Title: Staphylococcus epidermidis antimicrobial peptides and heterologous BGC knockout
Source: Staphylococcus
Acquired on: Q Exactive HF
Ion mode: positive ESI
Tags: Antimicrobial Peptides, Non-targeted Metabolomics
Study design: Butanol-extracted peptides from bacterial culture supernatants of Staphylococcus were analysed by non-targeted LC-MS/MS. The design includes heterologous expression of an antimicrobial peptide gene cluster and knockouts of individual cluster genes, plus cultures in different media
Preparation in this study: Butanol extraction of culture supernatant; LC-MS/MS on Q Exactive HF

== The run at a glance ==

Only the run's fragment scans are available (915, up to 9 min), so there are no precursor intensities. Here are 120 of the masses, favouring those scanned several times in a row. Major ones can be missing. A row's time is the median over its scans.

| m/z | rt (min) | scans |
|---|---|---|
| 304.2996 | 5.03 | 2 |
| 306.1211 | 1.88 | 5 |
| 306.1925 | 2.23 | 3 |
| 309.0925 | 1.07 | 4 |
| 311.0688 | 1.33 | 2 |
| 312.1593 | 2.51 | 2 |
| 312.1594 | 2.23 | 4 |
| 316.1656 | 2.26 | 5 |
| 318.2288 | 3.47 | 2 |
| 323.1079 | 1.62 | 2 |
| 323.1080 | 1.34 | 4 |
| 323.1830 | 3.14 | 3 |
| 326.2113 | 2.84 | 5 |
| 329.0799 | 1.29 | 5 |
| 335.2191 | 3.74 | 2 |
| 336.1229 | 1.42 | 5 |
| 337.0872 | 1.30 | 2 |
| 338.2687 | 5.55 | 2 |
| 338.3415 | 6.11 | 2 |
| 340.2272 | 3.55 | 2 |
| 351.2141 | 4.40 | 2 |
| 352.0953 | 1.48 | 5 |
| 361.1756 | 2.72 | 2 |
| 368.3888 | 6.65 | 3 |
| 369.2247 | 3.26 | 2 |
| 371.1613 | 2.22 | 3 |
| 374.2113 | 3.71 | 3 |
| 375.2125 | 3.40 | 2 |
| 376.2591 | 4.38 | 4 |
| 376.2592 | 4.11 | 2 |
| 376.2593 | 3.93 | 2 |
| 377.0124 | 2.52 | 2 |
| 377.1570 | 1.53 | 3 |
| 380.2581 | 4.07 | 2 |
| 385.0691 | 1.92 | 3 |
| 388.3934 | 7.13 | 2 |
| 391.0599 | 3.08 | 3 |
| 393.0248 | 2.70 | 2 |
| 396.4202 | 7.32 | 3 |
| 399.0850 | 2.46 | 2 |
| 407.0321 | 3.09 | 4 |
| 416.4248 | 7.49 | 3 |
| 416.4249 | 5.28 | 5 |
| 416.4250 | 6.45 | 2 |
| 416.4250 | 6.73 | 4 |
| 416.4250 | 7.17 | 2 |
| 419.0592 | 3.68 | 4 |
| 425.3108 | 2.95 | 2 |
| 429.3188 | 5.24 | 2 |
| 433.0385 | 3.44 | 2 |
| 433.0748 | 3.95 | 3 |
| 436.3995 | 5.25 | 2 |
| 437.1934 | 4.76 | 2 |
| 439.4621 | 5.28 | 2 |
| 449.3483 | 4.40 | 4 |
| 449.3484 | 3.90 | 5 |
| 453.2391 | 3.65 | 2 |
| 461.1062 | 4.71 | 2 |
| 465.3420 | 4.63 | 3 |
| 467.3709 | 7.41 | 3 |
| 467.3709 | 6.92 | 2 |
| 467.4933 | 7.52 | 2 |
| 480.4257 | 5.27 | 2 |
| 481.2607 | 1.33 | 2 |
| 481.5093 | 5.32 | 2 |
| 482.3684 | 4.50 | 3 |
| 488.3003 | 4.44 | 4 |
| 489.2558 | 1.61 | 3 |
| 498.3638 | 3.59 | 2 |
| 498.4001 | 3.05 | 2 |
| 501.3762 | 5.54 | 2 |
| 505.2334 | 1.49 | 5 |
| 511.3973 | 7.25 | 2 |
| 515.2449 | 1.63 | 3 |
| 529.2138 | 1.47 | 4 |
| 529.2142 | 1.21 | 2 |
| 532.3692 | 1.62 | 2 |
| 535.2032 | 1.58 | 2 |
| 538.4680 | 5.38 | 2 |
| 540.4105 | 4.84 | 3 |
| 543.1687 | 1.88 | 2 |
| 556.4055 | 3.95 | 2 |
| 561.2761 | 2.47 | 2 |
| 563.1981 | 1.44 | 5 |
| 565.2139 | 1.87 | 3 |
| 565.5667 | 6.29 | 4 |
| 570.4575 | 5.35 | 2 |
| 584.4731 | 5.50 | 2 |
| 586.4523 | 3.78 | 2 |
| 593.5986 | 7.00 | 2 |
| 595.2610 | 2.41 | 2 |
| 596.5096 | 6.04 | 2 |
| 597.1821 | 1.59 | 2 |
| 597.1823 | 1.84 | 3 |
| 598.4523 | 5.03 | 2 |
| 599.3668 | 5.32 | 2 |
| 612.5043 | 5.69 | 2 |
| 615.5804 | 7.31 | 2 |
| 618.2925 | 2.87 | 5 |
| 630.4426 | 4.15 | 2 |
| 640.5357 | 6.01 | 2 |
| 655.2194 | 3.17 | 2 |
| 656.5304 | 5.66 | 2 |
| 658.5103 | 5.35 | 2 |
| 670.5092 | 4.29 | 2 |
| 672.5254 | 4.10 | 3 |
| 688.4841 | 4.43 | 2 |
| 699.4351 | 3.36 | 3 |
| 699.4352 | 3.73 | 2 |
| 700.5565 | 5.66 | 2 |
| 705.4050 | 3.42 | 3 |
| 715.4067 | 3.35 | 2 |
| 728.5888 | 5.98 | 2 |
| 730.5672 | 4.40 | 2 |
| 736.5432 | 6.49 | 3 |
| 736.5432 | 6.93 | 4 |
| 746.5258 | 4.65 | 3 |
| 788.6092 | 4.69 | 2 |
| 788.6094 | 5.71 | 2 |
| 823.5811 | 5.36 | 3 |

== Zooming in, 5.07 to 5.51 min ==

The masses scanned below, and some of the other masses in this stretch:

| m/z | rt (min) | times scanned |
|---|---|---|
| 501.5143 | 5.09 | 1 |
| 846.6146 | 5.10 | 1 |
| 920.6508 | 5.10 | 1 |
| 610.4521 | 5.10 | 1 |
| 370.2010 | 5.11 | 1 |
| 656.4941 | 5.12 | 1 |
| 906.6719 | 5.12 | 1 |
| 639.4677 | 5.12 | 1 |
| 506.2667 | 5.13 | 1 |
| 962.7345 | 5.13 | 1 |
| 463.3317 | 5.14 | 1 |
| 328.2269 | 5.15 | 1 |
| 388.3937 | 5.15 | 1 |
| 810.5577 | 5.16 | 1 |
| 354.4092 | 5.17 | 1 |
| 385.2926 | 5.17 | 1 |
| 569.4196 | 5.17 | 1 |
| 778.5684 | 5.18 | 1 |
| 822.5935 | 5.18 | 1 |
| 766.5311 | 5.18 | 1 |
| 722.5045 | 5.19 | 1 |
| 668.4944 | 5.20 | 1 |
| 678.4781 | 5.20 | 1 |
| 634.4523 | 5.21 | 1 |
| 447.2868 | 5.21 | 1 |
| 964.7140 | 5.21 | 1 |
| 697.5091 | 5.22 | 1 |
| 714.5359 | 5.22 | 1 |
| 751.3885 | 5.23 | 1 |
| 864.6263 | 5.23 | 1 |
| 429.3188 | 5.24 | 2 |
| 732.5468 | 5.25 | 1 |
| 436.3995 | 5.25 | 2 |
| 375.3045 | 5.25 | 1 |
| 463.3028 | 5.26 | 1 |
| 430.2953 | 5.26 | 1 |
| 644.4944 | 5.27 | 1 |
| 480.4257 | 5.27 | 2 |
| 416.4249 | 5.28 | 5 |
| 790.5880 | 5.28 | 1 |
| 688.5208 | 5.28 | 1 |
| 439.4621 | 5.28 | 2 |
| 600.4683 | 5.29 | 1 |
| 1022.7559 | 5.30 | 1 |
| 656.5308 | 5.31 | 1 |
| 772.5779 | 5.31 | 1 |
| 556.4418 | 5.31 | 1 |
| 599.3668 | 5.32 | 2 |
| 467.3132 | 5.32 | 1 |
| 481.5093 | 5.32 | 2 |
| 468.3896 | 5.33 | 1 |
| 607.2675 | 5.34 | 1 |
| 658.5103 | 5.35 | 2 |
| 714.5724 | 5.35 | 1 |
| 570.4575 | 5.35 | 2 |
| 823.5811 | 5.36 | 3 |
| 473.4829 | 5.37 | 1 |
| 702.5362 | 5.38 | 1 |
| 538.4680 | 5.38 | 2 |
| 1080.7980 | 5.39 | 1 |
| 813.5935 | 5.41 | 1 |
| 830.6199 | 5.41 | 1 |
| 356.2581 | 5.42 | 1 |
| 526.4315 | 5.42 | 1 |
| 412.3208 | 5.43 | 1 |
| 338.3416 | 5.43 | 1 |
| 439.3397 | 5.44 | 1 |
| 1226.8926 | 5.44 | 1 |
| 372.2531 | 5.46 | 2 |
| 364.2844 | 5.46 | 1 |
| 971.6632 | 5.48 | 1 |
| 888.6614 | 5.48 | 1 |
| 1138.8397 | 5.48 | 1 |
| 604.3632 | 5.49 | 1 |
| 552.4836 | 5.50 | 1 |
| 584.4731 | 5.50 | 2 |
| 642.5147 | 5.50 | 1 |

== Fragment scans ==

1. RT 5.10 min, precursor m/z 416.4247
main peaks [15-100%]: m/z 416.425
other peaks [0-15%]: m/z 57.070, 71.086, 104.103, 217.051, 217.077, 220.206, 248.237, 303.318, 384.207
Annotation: C29H54N+; most likely C29H54N as [M]+. No structure assigned. Confidence 0.81.
Structure candidates for C29H54N [M]+, most likely first: 4-decyl-1-tetradecylpyridin-1-ium, CCCCCCCCCCCCCC[n+]1ccc(CCCCCCCCCC)cc1, p=0.24; 3-decyl-1-tetradecylpyridin-1-ium, CCCCCCCCCCCCCC[n+]1cccc(CCCCCCCCCC)c1, p=0.12; 1,4-didodecylpyridin-1-ium, CCCCCCCCCCCCc1cc[n+](CCCCCCCCCCCC)cc1, p=0.04; CCCCCCCCCCCCCC[N+](C)(C)CCCCCCCc1ccccc1 (in silico), p=0.03; CCCCCCCCCCCC[N+](C)(C)CCCCCCCCCc1ccccc1 (in silico), p=0.03; other, p=0.54
Peak formulas, by exact mass: 57.070 = C4H9+; 71.086 = C5H11+; 220.206 = C15H26N+; 248.237 = C17H30N+; 416.425 = C29H54N+ precursor

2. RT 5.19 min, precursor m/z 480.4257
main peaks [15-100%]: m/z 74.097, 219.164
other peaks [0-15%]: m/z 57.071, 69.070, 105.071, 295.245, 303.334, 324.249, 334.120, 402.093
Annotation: Fragments with one fitting formula: 74.097 C4H12N+, 69.070 C5H9+. No confident formula. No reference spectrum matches.

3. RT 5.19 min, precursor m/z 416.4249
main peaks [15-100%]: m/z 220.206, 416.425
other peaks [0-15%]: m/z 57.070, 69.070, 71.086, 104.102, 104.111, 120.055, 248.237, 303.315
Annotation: The ion is C29H54N+. Confidence 1.00.
Peak formulas, by exact mass: 57.070 = C4H9+; 69.070 = C5H9+; 71.086 = C5H11+; 220.206 = C15H26N+; 248.237 = C17H30N+; 416.425 = C29H54N+ precursor

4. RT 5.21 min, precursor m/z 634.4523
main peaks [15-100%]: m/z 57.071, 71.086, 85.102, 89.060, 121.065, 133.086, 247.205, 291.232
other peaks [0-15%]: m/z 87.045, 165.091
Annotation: The ion is C33H64NO10+. Confidence 1.00.
Peak formulas, by exact mass: 57.071 = C4H9+; 71.086 = C5H11+; 85.102 = C6H13+; 87.045 = C4H7O2+; 89.060 = C4H9O2+; 121.065 = C8H9O+; 133.086 = C6H13O3+; 165.091 = C10H13O2+; 247.205 = C17H27O+; 291.232 = C19H31O2+

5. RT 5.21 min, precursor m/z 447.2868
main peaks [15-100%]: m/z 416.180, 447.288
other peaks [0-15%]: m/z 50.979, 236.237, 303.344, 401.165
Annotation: The ion is C28H40NaO3+. Another ion of the same compound would help confirm this.

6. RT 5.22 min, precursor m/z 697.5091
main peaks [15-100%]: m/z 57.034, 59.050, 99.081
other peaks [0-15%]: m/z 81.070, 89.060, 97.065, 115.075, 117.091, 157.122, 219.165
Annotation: Best ion formula, uncertain: C36H73O12+. Confidence 0.73.
Structure candidates, most likely first: PPG (12), CC(O)COC(C)COC(C)COC(C)COC(C)COC(C)COC(C)COC(C)COC(C)COC(C)COC(C)COC(C)CO as [M+H-H2O]+, p=0.11; C=CCOCC(C)OCC(C)OCC(C)OCC(C)OCC(C)OCC(C)OCC(C)OCC(C)OCC(C)OCC(C)OCC(C)O as [M+H]+ (in silico), p=0.06; C=CCOC(C)COC(C)COC(C)COC(C)COC(C)COC(C)COC(C)COC(C)COC(C)COC(C)COC(C)CO as [M+H]+ (in silico), p=0.05; C=CCOCC(C)OCC(C)OCC(C)OCC(C)OCC(C)O as [2M+H]+, p=0.05; other, p=0.73
Peak formulas, by exact mass: 57.034 = C3H5O+; 59.050 = C3H7O+; 81.070 = C6H9+; 89.060 = C4H9O2+; 99.081 = C6H11O+; 115.075 = C6H11O2+; 117.091 = C6H13O2+; 157.122 = C9H17O2+

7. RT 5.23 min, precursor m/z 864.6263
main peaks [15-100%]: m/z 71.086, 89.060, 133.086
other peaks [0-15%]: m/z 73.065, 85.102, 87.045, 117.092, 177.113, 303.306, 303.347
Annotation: C42H90NO16+; most likely C42H86O16 as [M+NH4]+. No structure assigned. Confidence 0.87. Class: Organooxygen compounds.
Peak formulas, by exact mass: 71.086 = C5H11+; 73.065 = C4H9O+; 85.102 = C6H13+; 87.045 = C4H7O2+; 89.060 = C4H9O2+; 117.092 = C6H13O2+; 133.086 = C6H13O3+; 177.113 = C8H17O4+; 303.306 = C22H39+

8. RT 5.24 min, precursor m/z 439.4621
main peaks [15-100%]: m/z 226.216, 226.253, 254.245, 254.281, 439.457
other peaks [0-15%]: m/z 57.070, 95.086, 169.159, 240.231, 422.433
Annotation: Fragments with one fitting formula: 169.159 C11H21O+, 95.086 C7H11+, 57.070 C4H9+. No confident formula. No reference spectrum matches.

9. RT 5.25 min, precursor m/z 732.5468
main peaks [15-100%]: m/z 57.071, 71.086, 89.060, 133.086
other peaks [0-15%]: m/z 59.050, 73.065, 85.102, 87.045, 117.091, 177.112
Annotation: [M+NH4]+ of C36H74O13; a weak lead is CCCCCCCCCCCCOCCOCCOCCOCCOCCOCCOCCOCCOCCOCCOCCOCCO or something close to it. Confidence 0.55. Class: Organooxygen compounds.
Peak formulas, by exact mass: 57.071 = C4H9+; 59.050 = C3H7O+; 71.086 = C5H11+; 73.065 = C4H9O+; 85.102 = C6H13+; 87.045 = C4H7O2+; 89.060 = C4H9O2+; 117.091 = C6H13O2+; 133.086 = C6H13O3+; 177.112 = C8H17O4+

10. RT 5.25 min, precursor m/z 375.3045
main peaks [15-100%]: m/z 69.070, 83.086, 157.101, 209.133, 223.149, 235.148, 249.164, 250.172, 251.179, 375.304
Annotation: The ion is C28H39+. Confidence 1.00.
Peak formulas, by exact mass: 69.070 = C5H9+; 83.086 = C6H11+; 157.101 = C12H13+; 209.133 = C16H17+; 223.149 = C17H19+; 235.148 = C18H19+; 249.164 = C19H21+; 250.172 = C19H22+•; 251.179 = C19H23+; 375.304 = C28H39+ precursor

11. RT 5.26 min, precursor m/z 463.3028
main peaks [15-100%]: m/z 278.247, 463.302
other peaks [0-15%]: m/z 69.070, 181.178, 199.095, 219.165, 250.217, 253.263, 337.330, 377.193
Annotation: The ion is C25H44NaO6+. Another ion of the same compound would help confirm this.

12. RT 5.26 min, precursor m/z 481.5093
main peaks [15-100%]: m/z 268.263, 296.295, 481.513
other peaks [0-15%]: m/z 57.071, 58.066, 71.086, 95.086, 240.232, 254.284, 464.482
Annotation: Best ion formula, uncertain: C31H65N2O+. Confidence 0.76.
Peak formulas, by exact mass: 57.071 = C4H9+; 58.066 = C3H8N+; 71.086 = C5H11+; 95.086 = C7H11+; 240.232 = C15H30NO+; 254.284 = C17H36N+; 268.263 = C17H34NO+; 296.295 = C19H38NO+; 481.513 = C31H65N2O+ precursor

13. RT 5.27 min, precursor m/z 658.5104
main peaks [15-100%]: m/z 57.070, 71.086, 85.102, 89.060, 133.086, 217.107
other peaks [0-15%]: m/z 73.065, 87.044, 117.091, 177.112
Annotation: [M+NH4]+ of C33H68O11; a weak lead is C13-Alcohol-10-ethoxylate, CCCCCCCCCCCCCOCCOCCOCCOCCOCCOCCOCCOCCOCCOCCO or something close to it. Confidence 0.52. Class: Organooxygen compounds.
Structure candidates for C33H68O11 [M+NH4]+, most likely first: C13-Alcohol-10-ethoxylate, CCCCCCCCCCCCCOCCOCCOCCOCCOCCOCCOCCOCCOCCOCCO, p=0.38; CC(C)CCCCCCCCCCOCCOCCOCCOCCOCCOCCOCCOCCOCCOCCO, p=0.04; other, p=0.58
Peak formulas, by exact mass: 57.070 = C4H9+; 71.086 = C5H11+; 73.065 = C4H9O+; 85.102 = C6H13+; 87.044 = C4H7O2+; 89.060 = C4H9O2+; 117.091 = C6H13O2+; 133.086 = C6H13O3+; 177.112 = C8H17O4+; 217.107 = C10H17O5+

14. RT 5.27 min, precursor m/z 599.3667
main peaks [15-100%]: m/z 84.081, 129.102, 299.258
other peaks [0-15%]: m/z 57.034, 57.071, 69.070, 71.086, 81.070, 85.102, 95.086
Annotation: Fragments with one fitting formula: 129.102 C6H13N2O+, 95.086 C7H11+, 85.102 C6H13+, 84.081 C5H10N+, 81.070 C6H9+, 71.086 C5H11+, 69.070 C5H9+, 57.034 C3H5O+. Commonly read as 84.081 (lysine or pipecolate immonium), though other structures fit. No confident formula. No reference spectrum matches.

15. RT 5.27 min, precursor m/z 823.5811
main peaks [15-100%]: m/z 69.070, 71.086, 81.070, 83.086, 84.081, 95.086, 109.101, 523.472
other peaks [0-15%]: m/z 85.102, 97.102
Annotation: [M+H]+ of C42H83N2O11P; a weak lead is CCCCCCCCCCCCCCC(=O)OCC(COP(=O)(O)OCC(O)COC(=O)C(N)CCCCN)OC(=O)CCCCCCCCCCCCCC or something close to it. Confidence 0.52. Class: Glycerophospholipids.
Structure candidates for C42H83N2O11P [M+H]+, most likely first: CCCCCCCCCCCCCCC(=O)OCC(COP(=O)(O)OCC(O)COC(=O)C(N)CCCCN)OC(=O)CCCCCCCCCCCCCC, p=0.29; CC(C)CCCCCCCCCCCC(=O)OCC(COP(=O)(O)OCC(O)COC(=O)C(N)CCCCN)OC(=O)CCCCCCCCCCCC(C)C (in silico), p=0.06; other, p=0.65
Peak formulas, by exact mass: 69.070 = C5H9+; 71.086 = C5H11+; 81.070 = C6H9+; 83.086 = C6H11+; 84.081 = C5H10N+; 85.102 = C6H13+; 95.086 = C7H11+; 97.102 = C7H13+; 109.101 = C8H13+; 523.472 = C33H63O4+

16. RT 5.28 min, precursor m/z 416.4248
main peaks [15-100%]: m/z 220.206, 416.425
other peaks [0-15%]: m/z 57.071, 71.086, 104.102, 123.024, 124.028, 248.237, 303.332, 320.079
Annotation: C29H54N+; most likely C29H54N as [M]+. No structure assigned. Confidence 0.79.
Structure candidates for C29H54N [M]+, most likely first: 4-decyl-1-tetradecylpyridin-1-ium, CCCCCCCCCCCCCC[n+]1ccc(CCCCCCCCCC)cc1, p=0.24; 3-decyl-1-tetradecylpyridin-1-ium, CCCCCCCCCCCCCC[n+]1cccc(CCCCCCCCCC)c1, p=0.12; 1,4-didodecylpyridin-1-ium, CCCCCCCCCCCCc1cc[n+](CCCCCCCCCCCC)cc1, p=0.04; CCCCCCCCCCCCCC[N+](C)(C)CCCCCCCc1ccccc1 (in silico), p=0.03; CCCCCCCCCCCC[N+](C)(C)CCCCCCCCCc1ccccc1 (in silico), p=0.03; other, p=0.54
Peak formulas, by exact mass: 57.071 = C4H9+; 71.086 = C5H11+; 220.206 = C15H26N+; 248.237 = C17H30N+; 416.425 = C29H54N+ precursor

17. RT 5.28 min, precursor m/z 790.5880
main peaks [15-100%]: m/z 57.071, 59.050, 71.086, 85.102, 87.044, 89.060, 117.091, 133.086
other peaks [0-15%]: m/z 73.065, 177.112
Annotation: C39H84NO14+; most likely C39H80O14 as [M+NH4]+. No structure assigned. Confidence 0.77.
Structure candidates for C39H80O14 [M+NH4]+, most likely first: CCCCCCCCCCOCC(C)OCC(C)OCC(C)OCCOCCOCCOCCOCCOCCOCCOCCOCCOCCO (in silico), p=0.15; CCCCCCCCCCCCCOCCOCCOCCOCCOCCOCCOCCOCCOCCOCCOCCOCCOCCO, p=0.03; other, p=0.82
Peak formulas, by exact mass: 57.071 = C4H9+; 59.050 = C3H7O+; 71.086 = C5H11+; 73.065 = C4H9O+; 85.102 = C6H13+; 87.044 = C4H7O2+; 89.060 = C4H9O2+; 117.091 = C6H13O2+; 133.086 = C6H13O3+; 177.112 = C8H17O4+

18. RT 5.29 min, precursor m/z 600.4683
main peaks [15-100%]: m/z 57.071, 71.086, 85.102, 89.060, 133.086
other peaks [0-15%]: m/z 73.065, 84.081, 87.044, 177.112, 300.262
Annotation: Polidocanol, CCCCCCCCCCCCOCCOCCOCCOCCOCCOCCOCCOCCOCCO or a close isomer (C30H62O10, [M+NH4]+). Confidence 0.94. Class: Organooxygen compounds.
Peak formulas, by exact mass: 57.071 = C4H9+; 71.086 = C5H11+; 73.065 = C4H9O+; 85.102 = C6H13+; 87.044 = C4H7O2+; 89.060 = C4H9O2+; 133.086 = C6H13O3+; 177.112 = C8H17O4+

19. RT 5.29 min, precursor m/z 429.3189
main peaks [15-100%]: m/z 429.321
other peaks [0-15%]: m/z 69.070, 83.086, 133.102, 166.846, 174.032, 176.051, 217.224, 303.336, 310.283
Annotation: The ion is C22H46NaO6+. Another ion of the same compound would help confirm this.

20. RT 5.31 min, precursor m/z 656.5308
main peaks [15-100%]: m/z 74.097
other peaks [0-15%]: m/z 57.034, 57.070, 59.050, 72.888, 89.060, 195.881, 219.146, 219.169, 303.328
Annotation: Fragments with one fitting formula: 89.060 C4H9O2+, 74.097 C4H12N+, 59.050 C3H7O+, 57.070 C4H9+, 57.034 C3H5O+. No confident formula. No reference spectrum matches.

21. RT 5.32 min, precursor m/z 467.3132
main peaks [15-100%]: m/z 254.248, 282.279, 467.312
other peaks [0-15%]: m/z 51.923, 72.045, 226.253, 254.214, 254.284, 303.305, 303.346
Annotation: Fragments with one fitting formula: 72.045 C3H6NO+. No confident formula. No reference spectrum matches.

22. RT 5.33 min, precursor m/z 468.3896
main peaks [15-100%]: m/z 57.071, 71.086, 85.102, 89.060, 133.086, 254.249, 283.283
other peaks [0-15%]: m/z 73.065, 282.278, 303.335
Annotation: [M+NH4]+ of C24H50O7; a weak lead is Hexaethylene glycol monododecyl ether, CCCCCCCCCCCCOCCOCCOCCOCCOCCOCCO or something close to it. Confidence 0.55. Class: Organooxygen compounds.
Peak formulas, by exact mass: 57.071 = C4H9+; 71.086 = C5H11+; 73.065 = C4H9O+; 85.102 = C6H13+; 254.249 = C16H32NO+

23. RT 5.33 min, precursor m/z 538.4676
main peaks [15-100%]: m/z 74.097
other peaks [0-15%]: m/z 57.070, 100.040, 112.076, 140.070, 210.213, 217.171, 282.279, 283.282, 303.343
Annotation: Fragments with one fitting formula: 112.076 C6H10NO+, 74.097 C4H12N+, 57.070 C4H9+. No confident formula. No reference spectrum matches.

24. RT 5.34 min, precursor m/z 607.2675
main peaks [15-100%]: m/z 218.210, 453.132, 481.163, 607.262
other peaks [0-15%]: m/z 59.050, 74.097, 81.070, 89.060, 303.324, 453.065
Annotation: Fragments with one fitting formula: 89.060 C4H9O2+, 81.070 C6H9+, 74.097 C4H12N+. No confident formula. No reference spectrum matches.

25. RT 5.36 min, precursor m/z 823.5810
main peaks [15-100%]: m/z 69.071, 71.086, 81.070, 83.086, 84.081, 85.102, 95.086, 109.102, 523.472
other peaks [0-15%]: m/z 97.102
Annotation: [M+H]+ of C42H83N2O11P; a weak lead is CCCCCCCCCCCCCCC(=O)OCC(COP(=O)(O)OCC(O)COC(=O)C(N)CCCCN)OC(=O)CCCCCCCCCCCCCC or something close to it. Confidence 0.52. Class: Glycerophospholipids.
Structure candidates for C42H83N2O11P [M+H]+, most likely first: CCCCCCCCCCCCCCC(=O)OCC(COP(=O)(O)OCC(O)COC(=O)C(N)CCCCN)OC(=O)CCCCCCCCCCCCCC, p=0.29; CC(C)CCCCCCCCCCCC(=O)OCC(COP(=O)(O)OCC(O)COC(=O)C(N)CCCCN)OC(=O)CCCCCCCCCCCC(C)C (in silico), p=0.06; other, p=0.65
Peak formulas, by exact mass: 69.071 = C5H9+; 71.086 = C5H11+; 81.070 = C6H9+; 83.086 = C6H11+; 84.081 = C5H10N+; 85.102 = C6H13+; 95.086 = C7H11+; 97.102 = C7H13+; 109.102 = C8H13+; 523.472 = C33H63O4+

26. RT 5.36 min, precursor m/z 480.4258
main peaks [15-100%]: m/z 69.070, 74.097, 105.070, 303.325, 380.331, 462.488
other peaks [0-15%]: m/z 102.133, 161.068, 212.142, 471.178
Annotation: Fragments with one fitting formula: 105.070 C8H9+, 69.070 C5H9+. No confident formula. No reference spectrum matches.

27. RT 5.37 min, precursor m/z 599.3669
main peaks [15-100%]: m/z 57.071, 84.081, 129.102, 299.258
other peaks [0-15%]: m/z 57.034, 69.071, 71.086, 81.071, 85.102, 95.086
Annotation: Fragments with one fitting formula: 129.102 C6H13N2O+, 95.086 C7H11+, 85.102 C6H13+, 84.081 C5H10N+, 81.071 C6H9+, 71.086 C5H11+, 69.071 C5H9+. Commonly read as 84.081 (lysine or pipecolate immonium), though other structures fit. No confident formula. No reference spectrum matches.

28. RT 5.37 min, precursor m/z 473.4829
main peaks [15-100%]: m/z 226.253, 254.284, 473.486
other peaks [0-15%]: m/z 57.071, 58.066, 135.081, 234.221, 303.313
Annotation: Level 4: C32H61N2+.
Peak formulas, by exact mass: 226.253 = C15H32N+; 254.284 = C17H36N+; 473.486 = C32H61N2+ precursor

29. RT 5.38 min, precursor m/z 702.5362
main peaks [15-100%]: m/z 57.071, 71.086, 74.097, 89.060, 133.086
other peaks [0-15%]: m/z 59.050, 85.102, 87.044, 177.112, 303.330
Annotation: C35H76NO12+; most likely C35H72O12 as [M+NH4]+. No structure assigned. Confidence 0.92. Class: Organooxygen compounds.
Peak formulas, by exact mass: 57.071 = C4H9+; 59.050 = C3H7O+; 71.086 = C5H11+; 85.102 = C6H13+; 87.044 = C4H7O2+; 89.060 = C4H9O2+; 133.086 = C6H13O3+; 177.112 = C8H17O4+

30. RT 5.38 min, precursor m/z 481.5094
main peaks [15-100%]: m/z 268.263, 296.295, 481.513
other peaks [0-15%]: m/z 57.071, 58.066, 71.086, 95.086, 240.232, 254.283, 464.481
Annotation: Best ion formula, uncertain: C31H65N2O+. Confidence 0.76.
Peak formulas, by exact mass: 57.071 = C4H9+; 71.086 = C5H11+; 95.086 = C7H11+; 240.232 = C15H30NO+; 268.263 = C17H34NO+; 296.295 = C19H38NO+; 481.513 = C31H65N2O+ precursor

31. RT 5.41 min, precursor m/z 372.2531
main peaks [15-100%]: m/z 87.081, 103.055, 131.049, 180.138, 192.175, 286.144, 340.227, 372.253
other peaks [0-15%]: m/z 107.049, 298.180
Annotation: C23H34NO3+; most likely C23H33NO3 as [M+H]+. No structure assigned. Confidence 0.87. Class: Carboxylic acids and derivatives.
Peak formulas, by exact mass: 87.081 = C5H11O+; 103.055 = C8H7+; 107.049 = C7H7O+; 131.049 = C9H7O+; 180.138 = C11H18NO+; 192.175 = C13H22N+; 286.144 = C17H20NO3+; 298.180 = C19H24NO2+; 340.227 = C22H30NO2+; 372.253 = C23H34NO3+ precursor

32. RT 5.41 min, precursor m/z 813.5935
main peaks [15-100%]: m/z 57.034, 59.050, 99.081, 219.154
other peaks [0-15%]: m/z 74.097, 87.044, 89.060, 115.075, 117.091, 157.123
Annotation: Best ion formula, uncertain: C42H85O14+. Confidence 0.77. Class: Organooxygen compounds.
Structure candidates, most likely first: C=CCOCC(C)OCC(C)OCC(C)OCC(C)OCC(C)OCC(C)O as [2M+H]+, p=0.12; CC(O)COC(C)COC(C)COC(C)COC(C)COC(C)COC(C)COC(C)COC(C)COC(C)COC(C)COC(C)COC(C)COC(C)CO as [M+H-H2O]+, p=0.11; C=CCOC(C)COC(C)COC(C)COC(C)COC(C)COC(C)COC(C)COC(C)COC(C)COC(C)COC(C)COC(C)COC(C)CO as [M+H]+ (in silico), p=0.06; C=CCOCC(C)OCC(C)OCC(C)OCC(C)OCC(C)OCC(C)OCC(C)OCC(C)OCC(C)OCC(C)OCC(C)OCC(C)OCC(C)O as [M+H]+ (in silico), p=0.05; other, p=0.66
Peak formulas, by exact mass: 57.034 = C3H5O+; 59.050 = C3H7O+; 87.044 = C4H7O2+; 89.060 = C4H9O2+; 99.081 = C6H11O+; 115.075 = C6H11O2+; 117.091 = C6H13O2+; 157.123 = C9H17O2+

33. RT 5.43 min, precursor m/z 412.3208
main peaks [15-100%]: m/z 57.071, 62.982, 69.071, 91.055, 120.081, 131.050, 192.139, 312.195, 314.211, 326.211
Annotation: Ranked ion formulas (unconfirmed): C27H42NO2+, score 0.69. If C27H42NO2+: assigned ions: 314.211 C20H28NO2+, 192.139 C12H18NO+, 131.050 C9H7O+, 120.081 C8H10N+, 91.055 C7H7+, 69.071 C5H9+, 57.071 C4H9+. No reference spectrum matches.

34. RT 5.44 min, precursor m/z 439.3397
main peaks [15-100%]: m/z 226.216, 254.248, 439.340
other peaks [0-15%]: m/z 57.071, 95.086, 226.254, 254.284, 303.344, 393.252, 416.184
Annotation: Fragments with one fitting formula: 95.086 C7H11+. No confident formula. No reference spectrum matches.

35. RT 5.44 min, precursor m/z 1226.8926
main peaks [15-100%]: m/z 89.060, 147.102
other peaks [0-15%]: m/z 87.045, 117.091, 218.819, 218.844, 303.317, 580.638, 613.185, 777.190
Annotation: Fragments with one fitting formula: 147.102 C7H15O3+, 117.091 C6H13O2+, 89.060 C4H9O2+, 87.045 C4H7O2+. Commonly read as 89.060 (polyethylene glycol unit), though other structures fit. No confident formula. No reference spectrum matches.

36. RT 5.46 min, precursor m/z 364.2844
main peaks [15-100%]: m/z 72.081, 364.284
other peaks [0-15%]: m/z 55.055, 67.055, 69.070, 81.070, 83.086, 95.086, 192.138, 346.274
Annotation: The ion is C22H38NO3+. Confidence 1.00.
Peak formulas, by exact mass: 55.055 = C4H7+; 67.055 = C5H7+; 69.070 = C5H9+; 72.081 = C4H10N+; 81.070 = C6H9+; 83.086 = C6H11+; 95.086 = C7H11+; 192.138 = C12H18NO+; 346.274 = C22H36NO2+; 364.284 = C22H38NO3+ precursor

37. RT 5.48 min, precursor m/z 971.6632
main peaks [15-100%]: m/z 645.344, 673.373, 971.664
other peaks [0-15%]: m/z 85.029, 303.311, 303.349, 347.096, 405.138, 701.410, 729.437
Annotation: Fragments with one fitting formula: 85.029 C4H5O2+. No confident formula. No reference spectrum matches.

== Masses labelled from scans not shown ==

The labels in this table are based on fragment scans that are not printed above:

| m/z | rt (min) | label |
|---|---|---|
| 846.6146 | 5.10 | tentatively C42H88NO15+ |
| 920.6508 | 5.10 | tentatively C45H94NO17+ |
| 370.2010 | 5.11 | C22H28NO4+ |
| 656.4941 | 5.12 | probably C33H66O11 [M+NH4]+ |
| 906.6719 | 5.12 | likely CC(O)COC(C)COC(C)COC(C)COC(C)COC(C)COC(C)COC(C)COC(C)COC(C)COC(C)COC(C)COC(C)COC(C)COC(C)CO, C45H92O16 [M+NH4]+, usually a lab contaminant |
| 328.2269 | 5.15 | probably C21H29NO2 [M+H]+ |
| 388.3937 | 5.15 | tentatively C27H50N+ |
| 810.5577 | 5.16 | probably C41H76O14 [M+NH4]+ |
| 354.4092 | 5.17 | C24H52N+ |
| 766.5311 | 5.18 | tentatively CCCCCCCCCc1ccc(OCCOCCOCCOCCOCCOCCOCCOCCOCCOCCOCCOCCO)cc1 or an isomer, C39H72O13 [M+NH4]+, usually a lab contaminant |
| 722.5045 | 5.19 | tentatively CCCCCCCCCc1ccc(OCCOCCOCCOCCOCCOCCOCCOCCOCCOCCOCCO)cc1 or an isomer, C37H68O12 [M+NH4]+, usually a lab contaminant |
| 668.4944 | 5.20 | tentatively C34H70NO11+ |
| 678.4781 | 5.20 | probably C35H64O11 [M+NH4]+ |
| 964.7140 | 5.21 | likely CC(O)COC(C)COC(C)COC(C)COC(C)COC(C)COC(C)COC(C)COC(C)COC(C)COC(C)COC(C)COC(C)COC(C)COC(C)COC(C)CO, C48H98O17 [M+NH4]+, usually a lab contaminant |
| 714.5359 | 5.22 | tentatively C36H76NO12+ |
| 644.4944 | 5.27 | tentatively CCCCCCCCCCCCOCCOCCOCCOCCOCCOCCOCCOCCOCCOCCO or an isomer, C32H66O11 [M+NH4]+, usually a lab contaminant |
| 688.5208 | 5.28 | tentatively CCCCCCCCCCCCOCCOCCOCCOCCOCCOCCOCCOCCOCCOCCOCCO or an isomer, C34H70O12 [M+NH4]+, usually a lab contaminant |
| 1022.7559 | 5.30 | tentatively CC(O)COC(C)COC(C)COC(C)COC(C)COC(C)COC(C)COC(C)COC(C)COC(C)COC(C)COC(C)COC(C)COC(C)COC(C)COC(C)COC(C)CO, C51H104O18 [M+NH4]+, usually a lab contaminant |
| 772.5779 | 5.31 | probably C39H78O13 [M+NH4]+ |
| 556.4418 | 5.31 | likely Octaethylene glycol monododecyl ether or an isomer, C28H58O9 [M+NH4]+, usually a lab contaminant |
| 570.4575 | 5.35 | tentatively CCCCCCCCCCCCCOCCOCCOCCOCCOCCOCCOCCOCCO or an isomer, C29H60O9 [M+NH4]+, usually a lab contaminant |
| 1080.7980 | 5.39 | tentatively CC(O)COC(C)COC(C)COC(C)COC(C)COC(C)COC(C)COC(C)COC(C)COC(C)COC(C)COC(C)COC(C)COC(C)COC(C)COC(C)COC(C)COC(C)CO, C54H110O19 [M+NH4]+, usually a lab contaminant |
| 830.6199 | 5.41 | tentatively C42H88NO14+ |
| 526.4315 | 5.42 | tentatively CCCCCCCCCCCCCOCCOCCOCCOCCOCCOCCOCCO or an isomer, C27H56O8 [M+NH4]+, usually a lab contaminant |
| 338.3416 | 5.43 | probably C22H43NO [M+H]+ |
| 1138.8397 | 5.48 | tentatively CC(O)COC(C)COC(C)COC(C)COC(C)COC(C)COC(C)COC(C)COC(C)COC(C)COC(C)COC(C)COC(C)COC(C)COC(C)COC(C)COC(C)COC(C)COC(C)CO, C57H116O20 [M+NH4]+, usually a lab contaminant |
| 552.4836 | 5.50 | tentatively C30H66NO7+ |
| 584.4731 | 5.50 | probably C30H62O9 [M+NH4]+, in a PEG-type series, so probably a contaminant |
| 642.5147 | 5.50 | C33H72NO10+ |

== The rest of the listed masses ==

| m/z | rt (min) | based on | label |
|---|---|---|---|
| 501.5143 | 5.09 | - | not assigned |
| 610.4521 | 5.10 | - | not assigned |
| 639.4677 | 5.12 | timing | probably [M+H]+ of the molecule that gives 656.4941 (C33H66O11) |
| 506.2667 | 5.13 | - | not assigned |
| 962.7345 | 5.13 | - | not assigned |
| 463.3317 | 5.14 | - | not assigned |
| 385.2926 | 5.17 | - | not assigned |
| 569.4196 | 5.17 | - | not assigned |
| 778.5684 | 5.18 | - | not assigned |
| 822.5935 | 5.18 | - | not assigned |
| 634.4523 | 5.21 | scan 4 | C33H64NO10+ |
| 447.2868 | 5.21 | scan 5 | probably C28H40NaO3+ |
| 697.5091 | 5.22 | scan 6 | tentatively C36H73O12+ |
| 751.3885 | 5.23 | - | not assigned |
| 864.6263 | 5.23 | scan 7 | probably C42H86O16 [M+NH4]+ |
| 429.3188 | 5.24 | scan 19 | probably C22H46NaO6+ |
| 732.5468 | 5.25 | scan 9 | tentatively CCCCCCCCCCCCOCCOCCOCCOCCOCCOCCOCCOCCOCCOCCOCCOCCO or an isomer, C36H74O13 [M+NH4]+, usually a lab contaminant |
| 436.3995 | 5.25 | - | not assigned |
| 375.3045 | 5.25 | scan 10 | C28H39+ |
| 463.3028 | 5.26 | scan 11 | probably C25H44NaO6+ |
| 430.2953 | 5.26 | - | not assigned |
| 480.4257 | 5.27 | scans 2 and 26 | not assigned |
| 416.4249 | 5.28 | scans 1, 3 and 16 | probably C29H54N [M]+ |
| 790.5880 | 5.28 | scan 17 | probably C39H80O14 [M+NH4]+ |
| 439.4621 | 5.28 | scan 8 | not assigned |
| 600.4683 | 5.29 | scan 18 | Polidocanol or an isomer, C30H62O10 [M+NH4]+, usually a lab contaminant |
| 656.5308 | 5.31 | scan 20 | not assigned |
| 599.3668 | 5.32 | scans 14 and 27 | not assigned |
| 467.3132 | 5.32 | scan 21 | not assigned |
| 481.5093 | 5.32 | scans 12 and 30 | tentatively C31H65N2O+ |
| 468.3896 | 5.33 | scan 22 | tentatively Hexaethylene glycol monododecyl ether or an isomer, C24H50O7 [M+NH4]+, usually a lab contaminant |
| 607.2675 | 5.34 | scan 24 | not assigned |
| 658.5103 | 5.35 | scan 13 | tentatively C13-Alcohol-10-ethoxylate or an isomer, C33H68O11 [M+NH4]+, usually a lab contaminant |
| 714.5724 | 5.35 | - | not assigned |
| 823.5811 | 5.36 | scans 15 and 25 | tentatively CCCCCCCCCCCCCCC(=O)OCC(COP(=O)(O)OCC(O)COC(=O)C(N)CCCCN)OC(=O)CCCCCCCCCCCCCC or an isomer, C42H83N2O11P [M+H]+ |
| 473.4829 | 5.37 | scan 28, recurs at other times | C32H61N2+ (perhaps background, or a peak's tail) |
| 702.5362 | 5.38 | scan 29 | probably C35H72O12 [M+NH4]+ |
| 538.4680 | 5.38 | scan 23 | not assigned |
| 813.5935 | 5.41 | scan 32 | tentatively C42H85O14+ |
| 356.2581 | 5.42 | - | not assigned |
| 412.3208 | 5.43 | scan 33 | not assigned |
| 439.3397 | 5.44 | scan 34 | not assigned |
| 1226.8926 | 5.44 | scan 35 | not assigned |
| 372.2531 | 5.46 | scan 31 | probably C23H33NO3 [M+H]+ |
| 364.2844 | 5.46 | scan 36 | C22H38NO3+ |
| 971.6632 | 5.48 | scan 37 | not assigned |
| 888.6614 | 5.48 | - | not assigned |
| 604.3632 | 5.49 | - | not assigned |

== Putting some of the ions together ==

- At 5.12 min, 2 masses probably come from one molecule, C33H66O11: 656.4941 [M+NH4]+ and 639.4677 [M+H]+.